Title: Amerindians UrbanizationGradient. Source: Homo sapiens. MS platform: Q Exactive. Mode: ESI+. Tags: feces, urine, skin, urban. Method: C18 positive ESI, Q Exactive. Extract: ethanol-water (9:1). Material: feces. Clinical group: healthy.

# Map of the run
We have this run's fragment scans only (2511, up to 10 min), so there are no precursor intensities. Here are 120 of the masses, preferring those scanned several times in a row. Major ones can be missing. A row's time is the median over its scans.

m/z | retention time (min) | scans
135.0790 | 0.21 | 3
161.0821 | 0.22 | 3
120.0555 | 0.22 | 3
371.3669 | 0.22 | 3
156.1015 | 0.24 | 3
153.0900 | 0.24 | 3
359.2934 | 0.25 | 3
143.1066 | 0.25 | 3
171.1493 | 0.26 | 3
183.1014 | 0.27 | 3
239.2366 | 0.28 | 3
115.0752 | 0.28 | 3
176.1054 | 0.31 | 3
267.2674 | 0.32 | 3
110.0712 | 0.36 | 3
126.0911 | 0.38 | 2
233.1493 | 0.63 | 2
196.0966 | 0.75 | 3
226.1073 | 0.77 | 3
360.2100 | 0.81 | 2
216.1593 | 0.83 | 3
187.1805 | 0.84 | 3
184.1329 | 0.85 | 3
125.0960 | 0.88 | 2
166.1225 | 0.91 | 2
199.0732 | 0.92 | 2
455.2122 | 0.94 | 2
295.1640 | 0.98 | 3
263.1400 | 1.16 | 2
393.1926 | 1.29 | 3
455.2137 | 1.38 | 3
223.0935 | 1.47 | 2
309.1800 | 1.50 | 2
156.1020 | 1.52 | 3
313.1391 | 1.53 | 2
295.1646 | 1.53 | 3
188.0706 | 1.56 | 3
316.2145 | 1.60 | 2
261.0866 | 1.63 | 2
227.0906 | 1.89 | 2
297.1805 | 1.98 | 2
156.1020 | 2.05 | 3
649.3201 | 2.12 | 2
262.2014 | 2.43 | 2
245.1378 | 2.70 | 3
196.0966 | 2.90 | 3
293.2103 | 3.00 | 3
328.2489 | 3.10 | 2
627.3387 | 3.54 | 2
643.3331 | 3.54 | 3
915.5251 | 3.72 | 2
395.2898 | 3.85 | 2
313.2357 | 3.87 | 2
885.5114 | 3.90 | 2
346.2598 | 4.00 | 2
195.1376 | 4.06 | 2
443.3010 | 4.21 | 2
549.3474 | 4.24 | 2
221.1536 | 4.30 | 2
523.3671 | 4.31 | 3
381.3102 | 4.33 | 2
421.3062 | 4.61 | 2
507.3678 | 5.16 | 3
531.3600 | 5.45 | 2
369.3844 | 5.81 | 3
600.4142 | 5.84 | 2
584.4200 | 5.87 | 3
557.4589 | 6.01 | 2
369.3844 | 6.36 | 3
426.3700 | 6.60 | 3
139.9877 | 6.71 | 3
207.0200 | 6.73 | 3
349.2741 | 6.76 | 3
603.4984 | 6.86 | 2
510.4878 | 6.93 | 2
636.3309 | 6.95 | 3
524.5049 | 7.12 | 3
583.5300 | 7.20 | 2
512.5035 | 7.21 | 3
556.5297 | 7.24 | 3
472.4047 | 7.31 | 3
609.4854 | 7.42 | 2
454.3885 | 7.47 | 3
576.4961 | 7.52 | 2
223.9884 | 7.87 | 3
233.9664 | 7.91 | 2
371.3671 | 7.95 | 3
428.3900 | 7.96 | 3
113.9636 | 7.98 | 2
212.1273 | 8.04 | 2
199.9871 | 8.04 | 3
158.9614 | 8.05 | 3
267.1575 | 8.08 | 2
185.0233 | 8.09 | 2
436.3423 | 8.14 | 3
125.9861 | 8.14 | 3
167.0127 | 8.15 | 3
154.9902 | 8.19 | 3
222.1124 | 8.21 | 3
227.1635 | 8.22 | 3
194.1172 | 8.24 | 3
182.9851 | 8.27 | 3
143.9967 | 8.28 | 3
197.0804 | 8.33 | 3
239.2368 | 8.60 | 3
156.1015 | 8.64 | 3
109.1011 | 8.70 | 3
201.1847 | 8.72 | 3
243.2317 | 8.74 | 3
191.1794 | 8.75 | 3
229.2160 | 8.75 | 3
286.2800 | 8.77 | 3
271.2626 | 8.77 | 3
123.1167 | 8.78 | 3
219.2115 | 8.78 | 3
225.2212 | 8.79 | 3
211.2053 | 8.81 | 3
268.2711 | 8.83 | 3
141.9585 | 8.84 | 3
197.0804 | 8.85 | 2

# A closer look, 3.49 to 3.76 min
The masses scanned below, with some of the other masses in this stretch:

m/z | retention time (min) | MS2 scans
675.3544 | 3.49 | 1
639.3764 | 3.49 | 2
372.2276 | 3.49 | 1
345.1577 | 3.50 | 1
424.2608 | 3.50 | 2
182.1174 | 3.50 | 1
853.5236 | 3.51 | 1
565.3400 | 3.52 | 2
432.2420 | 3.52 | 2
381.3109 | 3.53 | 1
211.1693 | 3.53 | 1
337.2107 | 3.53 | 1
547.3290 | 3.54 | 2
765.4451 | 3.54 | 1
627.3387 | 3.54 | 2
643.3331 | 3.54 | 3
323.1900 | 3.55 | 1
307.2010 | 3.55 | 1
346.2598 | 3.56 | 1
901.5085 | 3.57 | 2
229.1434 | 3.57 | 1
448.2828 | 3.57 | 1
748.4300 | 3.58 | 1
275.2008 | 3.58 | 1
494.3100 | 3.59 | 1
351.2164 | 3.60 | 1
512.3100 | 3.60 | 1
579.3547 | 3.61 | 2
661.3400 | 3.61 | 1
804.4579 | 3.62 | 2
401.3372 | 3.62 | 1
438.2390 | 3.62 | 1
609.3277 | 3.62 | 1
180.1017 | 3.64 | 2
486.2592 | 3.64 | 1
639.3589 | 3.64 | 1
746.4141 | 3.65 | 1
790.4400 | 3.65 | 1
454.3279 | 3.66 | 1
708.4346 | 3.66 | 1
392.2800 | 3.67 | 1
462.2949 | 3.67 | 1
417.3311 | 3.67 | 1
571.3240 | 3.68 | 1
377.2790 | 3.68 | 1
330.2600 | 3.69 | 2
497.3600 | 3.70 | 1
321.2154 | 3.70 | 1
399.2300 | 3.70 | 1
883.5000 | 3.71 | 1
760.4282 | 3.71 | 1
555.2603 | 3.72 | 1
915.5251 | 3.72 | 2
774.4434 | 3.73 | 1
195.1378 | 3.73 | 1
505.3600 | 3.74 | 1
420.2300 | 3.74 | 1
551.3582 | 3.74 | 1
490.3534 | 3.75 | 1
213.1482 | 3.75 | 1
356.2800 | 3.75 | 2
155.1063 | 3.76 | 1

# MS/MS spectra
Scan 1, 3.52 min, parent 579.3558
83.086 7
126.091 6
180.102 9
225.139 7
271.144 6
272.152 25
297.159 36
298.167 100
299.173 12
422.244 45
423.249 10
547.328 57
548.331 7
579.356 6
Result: Tentative composition C33H47N4O5+.
Assigned peaks: m/z 579.356 precursor; m/z 547.328 C32H43N4O4+; m/z 422.244 C25H32N3O3+; m/z 298.167 C15H24NO5+; m/z 297.159 C18H21N2O2+; m/z 272.152 C16H20N2O2+•; m/z 271.144 C16H19N2O2+; m/z 225.139 C15H17N2+; m/z 180.102 C10H14NO2+; m/z 126.091 C7H12NO+; m/z 83.086 C6H11+

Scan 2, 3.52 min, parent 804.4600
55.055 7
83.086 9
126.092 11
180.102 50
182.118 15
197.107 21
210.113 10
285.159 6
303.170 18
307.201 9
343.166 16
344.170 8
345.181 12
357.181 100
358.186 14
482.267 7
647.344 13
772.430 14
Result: Small ions: 83.086 C6H11+, 55.055 C4H7+.

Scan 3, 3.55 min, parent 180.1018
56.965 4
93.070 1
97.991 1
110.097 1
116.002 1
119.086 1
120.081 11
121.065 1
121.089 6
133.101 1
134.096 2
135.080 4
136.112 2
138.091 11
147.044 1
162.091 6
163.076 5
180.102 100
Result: Ion formula C10H14NO2+; adduct and structure open.
Assigned peaks: m/z 180.102 precursor; m/z 163.076 C10H11O2+; m/z 162.091 C10H12NO+; m/z 138.091 C8H12NO+; m/z 136.112 C9H14N+; m/z 135.080 C9H11O+; m/z 134.096 C9H12N+; m/z 121.065 C8H9O+; m/z 120.081 C8H10N+; m/z 119.086 C9H11+; m/z 110.097 C7H12N+; m/z 93.070 C7H9+

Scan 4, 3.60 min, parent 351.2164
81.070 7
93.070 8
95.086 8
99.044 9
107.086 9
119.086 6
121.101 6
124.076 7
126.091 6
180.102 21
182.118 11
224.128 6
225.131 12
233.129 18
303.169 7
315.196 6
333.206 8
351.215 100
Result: C20H31O5+; most likely C20H30O5 as [M+H]+. No structure assigned.
Assigned peaks: m/z 351.215 precursor; m/z 333.206 C20H29O4+; m/z 315.196 C20H27O3+; m/z 119.086 C9H11+; m/z 107.086 C8H11+; m/z 99.044 C5H7O2+; m/z 95.086 C7H11+; m/z 93.070 C7H9+; m/z 81.070 C6H9+

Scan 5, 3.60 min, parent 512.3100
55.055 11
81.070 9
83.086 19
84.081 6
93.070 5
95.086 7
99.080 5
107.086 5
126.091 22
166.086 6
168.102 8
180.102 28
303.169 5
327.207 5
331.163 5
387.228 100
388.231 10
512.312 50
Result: Small ions: 107.086 C8H11+, 95.086 C7H11+, 84.081 C5H10N+, 83.086 C6H11+, 81.070 C6H9+, 55.055 C4H7+.

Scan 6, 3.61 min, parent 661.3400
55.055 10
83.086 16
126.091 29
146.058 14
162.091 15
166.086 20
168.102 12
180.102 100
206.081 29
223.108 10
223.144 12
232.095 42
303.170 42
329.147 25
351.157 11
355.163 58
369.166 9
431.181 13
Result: Small ions: 83.086 C6H11+, 55.055 C4H7+.

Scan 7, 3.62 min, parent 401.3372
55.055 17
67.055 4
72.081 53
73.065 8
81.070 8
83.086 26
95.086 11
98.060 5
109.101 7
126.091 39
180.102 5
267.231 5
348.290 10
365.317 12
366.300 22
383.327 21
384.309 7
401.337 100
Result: C22H45N2O4+; most likely C22H44N2O4 as [M+H]+. No structure assigned.
Assigned peaks: m/z 401.337 precursor; m/z 384.309 C22H42NO4+; m/z 383.327 C22H43N2O3+; m/z 366.300 C22H40NO3+; m/z 365.317 C22H41N2O2+; m/z 348.290 C22H38NO2+; m/z 267.231 C17H31O2+; m/z 180.102 C10H14NO2+; m/z 126.091 C7H12NO+; m/z 109.101 C8H13+; m/z 98.060 C5H8NO+; m/z 95.086 C7H11+; m/z 83.086 C6H11+; m/z 81.070 C6H9+; m/z 73.065 C4H9O+; m/z 72.081 C4H10N+; m/z 67.055 C5H7+; m/z 55.055 C4H7+

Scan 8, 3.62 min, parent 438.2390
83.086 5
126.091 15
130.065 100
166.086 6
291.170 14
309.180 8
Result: C25H32N3O4+; most likely C25H31N3O4 as [M+H]+. No structure assigned.
Assigned peaks: m/z 309.180 C16H25N2O4+; m/z 291.170 C16H23N2O3+; m/z 166.086 C9H12NO2+; m/z 130.065 C9H8N+; m/z 126.091 C7H12NO+; m/z 83.086 C6H11+

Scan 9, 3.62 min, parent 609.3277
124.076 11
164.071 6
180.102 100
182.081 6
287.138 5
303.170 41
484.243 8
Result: C33H45N4O7+; most likely C33H44N4O7 as [M+H]+. No structure assigned. Class: Tetrapyrroles and derivatives.
Assigned peaks: m/z 484.243 C26H34N3O6+; m/z 303.170 C17H23N2O3+; m/z 287.138 C16H19N2O3+; m/z 182.081 C9H12NO3+; m/z 180.102 C10H14NO2+; m/z 164.071 C9H10NO2+; m/z 124.076 C7H10NO+

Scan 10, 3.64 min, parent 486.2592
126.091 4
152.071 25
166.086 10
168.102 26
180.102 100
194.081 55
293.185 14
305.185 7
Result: C26H36N3O6+; most likely C26H35N3O6 as [M+H]+. No structure assigned.
Assigned peaks: m/z 305.185 C17H25N2O3+; m/z 293.185 C16H25N2O3+; m/z 194.081 C10H12NO3+; m/z 180.102 C10H14NO2+; m/z 168.102 C9H14NO2+; m/z 166.086 C9H12NO2+; m/z 152.071 C8H10NO2+; m/z 126.091 C7H12NO+
Structure candidates for C26H35N3O6 [M+H]+, most likely first: CCC1C(=O)NC(Cc2[nH]c(Cc3[nH]c(C=O)c(C)c3CCC(=O)O)c(CCC(=O)O)c2C)C1C (in silico) 12%; other 88%

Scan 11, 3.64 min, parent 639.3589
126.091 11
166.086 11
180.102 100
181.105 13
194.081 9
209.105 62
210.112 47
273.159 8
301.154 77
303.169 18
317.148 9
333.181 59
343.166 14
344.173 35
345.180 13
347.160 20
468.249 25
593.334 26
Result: No confident match or formula.

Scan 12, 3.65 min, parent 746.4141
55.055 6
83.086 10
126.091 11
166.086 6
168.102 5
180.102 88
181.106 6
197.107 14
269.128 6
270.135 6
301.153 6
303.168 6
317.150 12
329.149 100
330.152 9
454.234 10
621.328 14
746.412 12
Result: Small ions: 83.086 C6H11+, 55.055 C4H7+.

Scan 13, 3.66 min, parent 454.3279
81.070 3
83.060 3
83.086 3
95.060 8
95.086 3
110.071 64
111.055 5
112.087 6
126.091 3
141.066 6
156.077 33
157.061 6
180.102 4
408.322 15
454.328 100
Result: Tentative composition C27H45NNaO3+. This ion alone may not settle the call.
Assigned peaks: m/z 454.328 precursor; m/z 408.322 C26H43NNaO+; m/z 180.102 C10H14NO2+; m/z 126.091 C7H12NO+; m/z 95.086 C7H11+; m/z 83.086 C6H11+; m/z 81.070 C6H9+

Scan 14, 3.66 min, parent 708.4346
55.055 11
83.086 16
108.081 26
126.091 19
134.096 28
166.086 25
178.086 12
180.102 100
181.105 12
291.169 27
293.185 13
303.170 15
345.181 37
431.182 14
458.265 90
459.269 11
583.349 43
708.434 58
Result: Small ions: 134.096 C9H12N+, 108.081 C7H10N+, 83.086 C6H11+, 55.055 C4H7+.

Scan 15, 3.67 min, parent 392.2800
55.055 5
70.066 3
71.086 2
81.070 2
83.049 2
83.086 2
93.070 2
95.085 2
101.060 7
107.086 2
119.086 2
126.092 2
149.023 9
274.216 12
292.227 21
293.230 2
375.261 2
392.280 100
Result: C23H38NO4+; most likely C23H37NO4 as [M+H]+. No structure assigned.
Assigned peaks: m/z 392.280 precursor; m/z 292.227 C18H30NO2+; m/z 274.216 C18H28NO+; m/z 149.023 C8H5O3+; m/z 126.092 C7H12NO+; m/z 119.086 C9H11+; m/z 107.086 C8H11+; m/z 101.060 C5H9O2+; m/z 95.085 C7H11+; m/z 93.070 C7H9+; m/z 83.086 C6H11+; m/z 83.049 C5H7O+; m/z 81.070 C6H9+; m/z 71.086 C5H11+; m/z 70.066 C4H8N+; m/z 55.055 C4H7+

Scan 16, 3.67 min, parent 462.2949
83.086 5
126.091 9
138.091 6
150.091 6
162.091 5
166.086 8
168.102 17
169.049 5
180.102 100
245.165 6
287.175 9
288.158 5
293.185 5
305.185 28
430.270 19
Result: Precursor loses CH4O to 430.270. Small ions: 83.086 C6H11+. Formula candidates: C25H40N3O5+ 0.14; C23H45NO6P+ 0.14.

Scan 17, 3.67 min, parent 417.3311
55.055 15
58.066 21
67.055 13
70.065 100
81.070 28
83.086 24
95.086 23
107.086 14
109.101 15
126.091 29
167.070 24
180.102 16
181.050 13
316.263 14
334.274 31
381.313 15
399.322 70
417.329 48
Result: Level 4: C22H44N2O5 | [M+H]+.
Assigned peaks: m/z 417.329 precursor; m/z 399.322 C22H43N2O4+; m/z 381.313 C22H41N2O3+; m/z 334.274 C21H36NO2+; m/z 316.263 C21H34NO+; m/z 181.050 C9H9O4+; m/z 180.102 C10H14NO2+; m/z 167.070 C9H11O3+; m/z 126.091 C7H12NO+; m/z 109.101 C8H13+; m/z 107.086 C8H11+; m/z 95.086 C7H11+; m/z 83.086 C6H11+; m/z 81.070 C6H9+; m/z 70.065 C4H8N+; m/z 67.055 C5H7+; m/z 58.066 C3H8N+; m/z 55.055 C4H7+

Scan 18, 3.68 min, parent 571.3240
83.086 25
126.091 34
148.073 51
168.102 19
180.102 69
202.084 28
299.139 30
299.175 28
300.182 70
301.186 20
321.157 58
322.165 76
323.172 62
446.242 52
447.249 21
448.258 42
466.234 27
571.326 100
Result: Small ions: 83.086 C6H11+.

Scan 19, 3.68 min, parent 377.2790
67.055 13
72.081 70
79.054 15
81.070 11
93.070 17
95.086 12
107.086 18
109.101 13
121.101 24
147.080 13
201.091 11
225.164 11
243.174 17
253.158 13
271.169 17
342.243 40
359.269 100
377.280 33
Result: C22H37N2O3+; most likely C22H36N2O3 as [M+H]+. No structure assigned.
Assigned peaks: m/z 377.280 precursor; m/z 359.269 C22H35N2O2+; m/z 342.243 C22H32NO2+; m/z 243.174 C17H23O+; m/z 201.091 C13H13O2+; m/z 147.080 C10H11O+; m/z 109.101 C8H13+; m/z 107.086 C8H11+; m/z 95.086 C7H11+; m/z 93.070 C7H9+; m/z 81.070 C6H9+; m/z 79.054 C6H7+; m/z 72.081 C4H10N+; m/z 67.055 C5H7+

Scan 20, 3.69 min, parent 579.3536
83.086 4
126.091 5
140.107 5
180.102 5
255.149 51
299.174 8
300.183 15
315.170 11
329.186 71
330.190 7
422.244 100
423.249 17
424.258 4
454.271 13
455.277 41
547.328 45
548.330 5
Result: C33H47N4O5+; most likely C33H46N4O5 as [M+H]+. No structure assigned.
Assigned peaks: m/z 547.328 C32H43N4O4+; m/z 455.277 C28H39O5+; m/z 424.258 C25H34N3O3+; m/z 422.244 C25H32N3O3+; m/z 329.186 C19H25N2O3+; m/z 315.170 C18H23N2O3+; m/z 299.174 C18H23N2O2+; m/z 255.149 C16H19N2O+; m/z 180.102 C10H14NO2+; m/z 140.107 C8H14NO+; m/z 126.091 C7H12NO+; m/z 83.086 C6H11+

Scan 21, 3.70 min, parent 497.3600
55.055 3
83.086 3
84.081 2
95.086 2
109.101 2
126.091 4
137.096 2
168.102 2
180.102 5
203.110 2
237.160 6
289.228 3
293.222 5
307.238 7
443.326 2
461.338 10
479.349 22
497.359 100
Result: Precursor loses H2O to 479.349, 2 H2O to 461.338. Formula candidates: C27H49N2O6+ 0.64. The first would be C27H48N2O6 as [M+H]+. If C27H49N2O6+: assigned ions: 479.349 C27H47N2O5+, 461.338 C27H45N2O4+, 443.326 C27H43N2O3+, 307.238 C18H31N2O2+, 293.222 C17H29N2O2+, 289.228 C18H29N2O+, 237.160 C13H21N2O2+, 180.102 C10H14NO2+, 168.102 C9H14NO2+, 137.096 C9H13O+, 126.091 C7H12NO+, 109.101 C8H13+, 95.086 C7H11+, 84.081 C5H10N+, 83.086 C6H11+, 55.055 C4H7+.

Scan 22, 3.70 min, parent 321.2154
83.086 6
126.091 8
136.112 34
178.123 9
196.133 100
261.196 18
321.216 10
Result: Tentative composition C18H29N2O3+.
Assigned peaks: m/z 321.216 precursor; m/z 261.196 C16H25N2O+; m/z 196.133 C11H18NO2+; m/z 178.123 C11H16NO+; m/z 136.112 C9H14N+; m/z 126.091 C7H12NO+; m/z 83.086 C6H11+

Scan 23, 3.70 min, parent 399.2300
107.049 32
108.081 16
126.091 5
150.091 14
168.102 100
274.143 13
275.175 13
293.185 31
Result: C23H31N2O4+; most likely C23H30N2O4 as [M+H]+. No structure assigned.
Assigned peaks: m/z 293.185 C16H25N2O3+; m/z 275.175 C16H23N2O2+; m/z 274.143 C16H20NO3+; m/z 168.102 C9H14NO2+; m/z 150.091 C9H12NO+; m/z 126.091 C7H12NO+; m/z 108.081 C7H10N+; m/z 107.049 C7H7O+

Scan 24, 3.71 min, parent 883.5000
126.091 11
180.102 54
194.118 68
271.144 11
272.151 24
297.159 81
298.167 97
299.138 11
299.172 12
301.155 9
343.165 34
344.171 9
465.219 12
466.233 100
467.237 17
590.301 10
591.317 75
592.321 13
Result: Unassigned.

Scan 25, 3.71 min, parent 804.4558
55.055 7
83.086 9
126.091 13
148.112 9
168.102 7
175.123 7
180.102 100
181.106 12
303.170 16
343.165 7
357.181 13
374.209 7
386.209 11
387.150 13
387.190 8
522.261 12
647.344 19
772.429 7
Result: Small ions: 148.112 C10H14N+, 83.086 C6H11+, 55.055 C4H7+.

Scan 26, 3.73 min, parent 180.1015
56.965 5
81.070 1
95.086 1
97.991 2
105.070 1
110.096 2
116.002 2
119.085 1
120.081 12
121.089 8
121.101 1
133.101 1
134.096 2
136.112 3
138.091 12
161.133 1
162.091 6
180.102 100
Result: Ion formula C10H14NO2+; adduct and structure open. May be an in-source fragment.
Assigned peaks: m/z 180.102 precursor; m/z 162.091 C10H12NO+; m/z 138.091 C8H12NO+; m/z 136.112 C9H14N+; m/z 134.096 C9H12N+; m/z 120.081 C8H10N+; m/z 119.085 C9H11+; m/z 110.096 C7H12N+; m/z 105.070 C8H9+; m/z 95.086 C7H11+; m/z 81.070 C6H9+

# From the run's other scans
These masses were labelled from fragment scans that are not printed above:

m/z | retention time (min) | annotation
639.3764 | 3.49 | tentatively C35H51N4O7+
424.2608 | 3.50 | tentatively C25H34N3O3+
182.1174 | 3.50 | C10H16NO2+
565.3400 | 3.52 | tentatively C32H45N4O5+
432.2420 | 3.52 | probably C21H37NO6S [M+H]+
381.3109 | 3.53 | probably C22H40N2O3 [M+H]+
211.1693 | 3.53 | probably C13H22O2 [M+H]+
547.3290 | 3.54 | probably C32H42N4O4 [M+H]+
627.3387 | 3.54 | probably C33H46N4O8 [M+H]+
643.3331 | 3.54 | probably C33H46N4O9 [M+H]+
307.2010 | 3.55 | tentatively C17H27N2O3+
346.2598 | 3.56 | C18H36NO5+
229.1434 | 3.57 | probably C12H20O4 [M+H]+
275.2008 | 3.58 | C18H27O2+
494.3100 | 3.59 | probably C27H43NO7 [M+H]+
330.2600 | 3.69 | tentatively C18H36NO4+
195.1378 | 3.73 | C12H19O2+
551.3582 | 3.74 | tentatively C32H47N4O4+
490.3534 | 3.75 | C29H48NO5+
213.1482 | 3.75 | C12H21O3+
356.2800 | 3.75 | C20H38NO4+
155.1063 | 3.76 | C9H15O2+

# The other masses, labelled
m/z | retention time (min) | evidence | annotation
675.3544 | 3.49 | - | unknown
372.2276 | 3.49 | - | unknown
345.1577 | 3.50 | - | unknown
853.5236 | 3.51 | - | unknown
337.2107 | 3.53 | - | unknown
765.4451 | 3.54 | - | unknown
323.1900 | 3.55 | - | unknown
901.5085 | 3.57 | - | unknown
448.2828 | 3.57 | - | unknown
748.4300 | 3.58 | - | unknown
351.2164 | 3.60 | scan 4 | probably C20H30O5 [M+H]+
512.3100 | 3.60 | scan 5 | unknown
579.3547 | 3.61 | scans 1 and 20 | probably C33H46N4O5 [M+H]+
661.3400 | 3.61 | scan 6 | unknown
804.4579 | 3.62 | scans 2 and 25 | unknown
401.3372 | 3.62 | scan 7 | probably C22H44N2O4 [M+H]+
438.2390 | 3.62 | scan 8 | probably C25H31N3O4 [M+H]+
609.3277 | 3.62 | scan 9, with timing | probably [M+H-H2O]+ of the molecule that gives 627.3387 (C33H46N4O8)
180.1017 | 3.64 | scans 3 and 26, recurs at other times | C10H14NO2+ (perhaps background, or a peak's tail)
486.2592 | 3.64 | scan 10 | probably C26H35N3O6 [M+H]+
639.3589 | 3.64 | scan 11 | unknown
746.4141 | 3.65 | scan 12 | unknown
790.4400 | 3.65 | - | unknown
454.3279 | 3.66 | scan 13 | tentatively C27H45NNaO3+
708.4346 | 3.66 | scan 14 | unknown
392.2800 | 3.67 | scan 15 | probably C23H37NO4 [M+H]+
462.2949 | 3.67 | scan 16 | unknown
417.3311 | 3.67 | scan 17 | probably C22H44N2O5 [M+H]+
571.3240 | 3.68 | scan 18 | unknown
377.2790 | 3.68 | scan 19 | probably C22H36N2O3 [M+H]+
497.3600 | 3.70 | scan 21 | unknown
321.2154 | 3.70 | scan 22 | tentatively C18H29N2O3+
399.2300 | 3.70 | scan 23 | probably C23H30N2O4 [M+H]+
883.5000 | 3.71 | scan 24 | unknown
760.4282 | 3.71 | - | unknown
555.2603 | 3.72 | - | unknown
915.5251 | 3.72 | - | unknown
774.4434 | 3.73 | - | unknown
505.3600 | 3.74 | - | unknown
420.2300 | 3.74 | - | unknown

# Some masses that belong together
- At 3.54 min, 2 masses probably come from one molecule, C33H46N4O8: 627.3387 [M+H]+ and 609.3277 [M+H-H2O]+.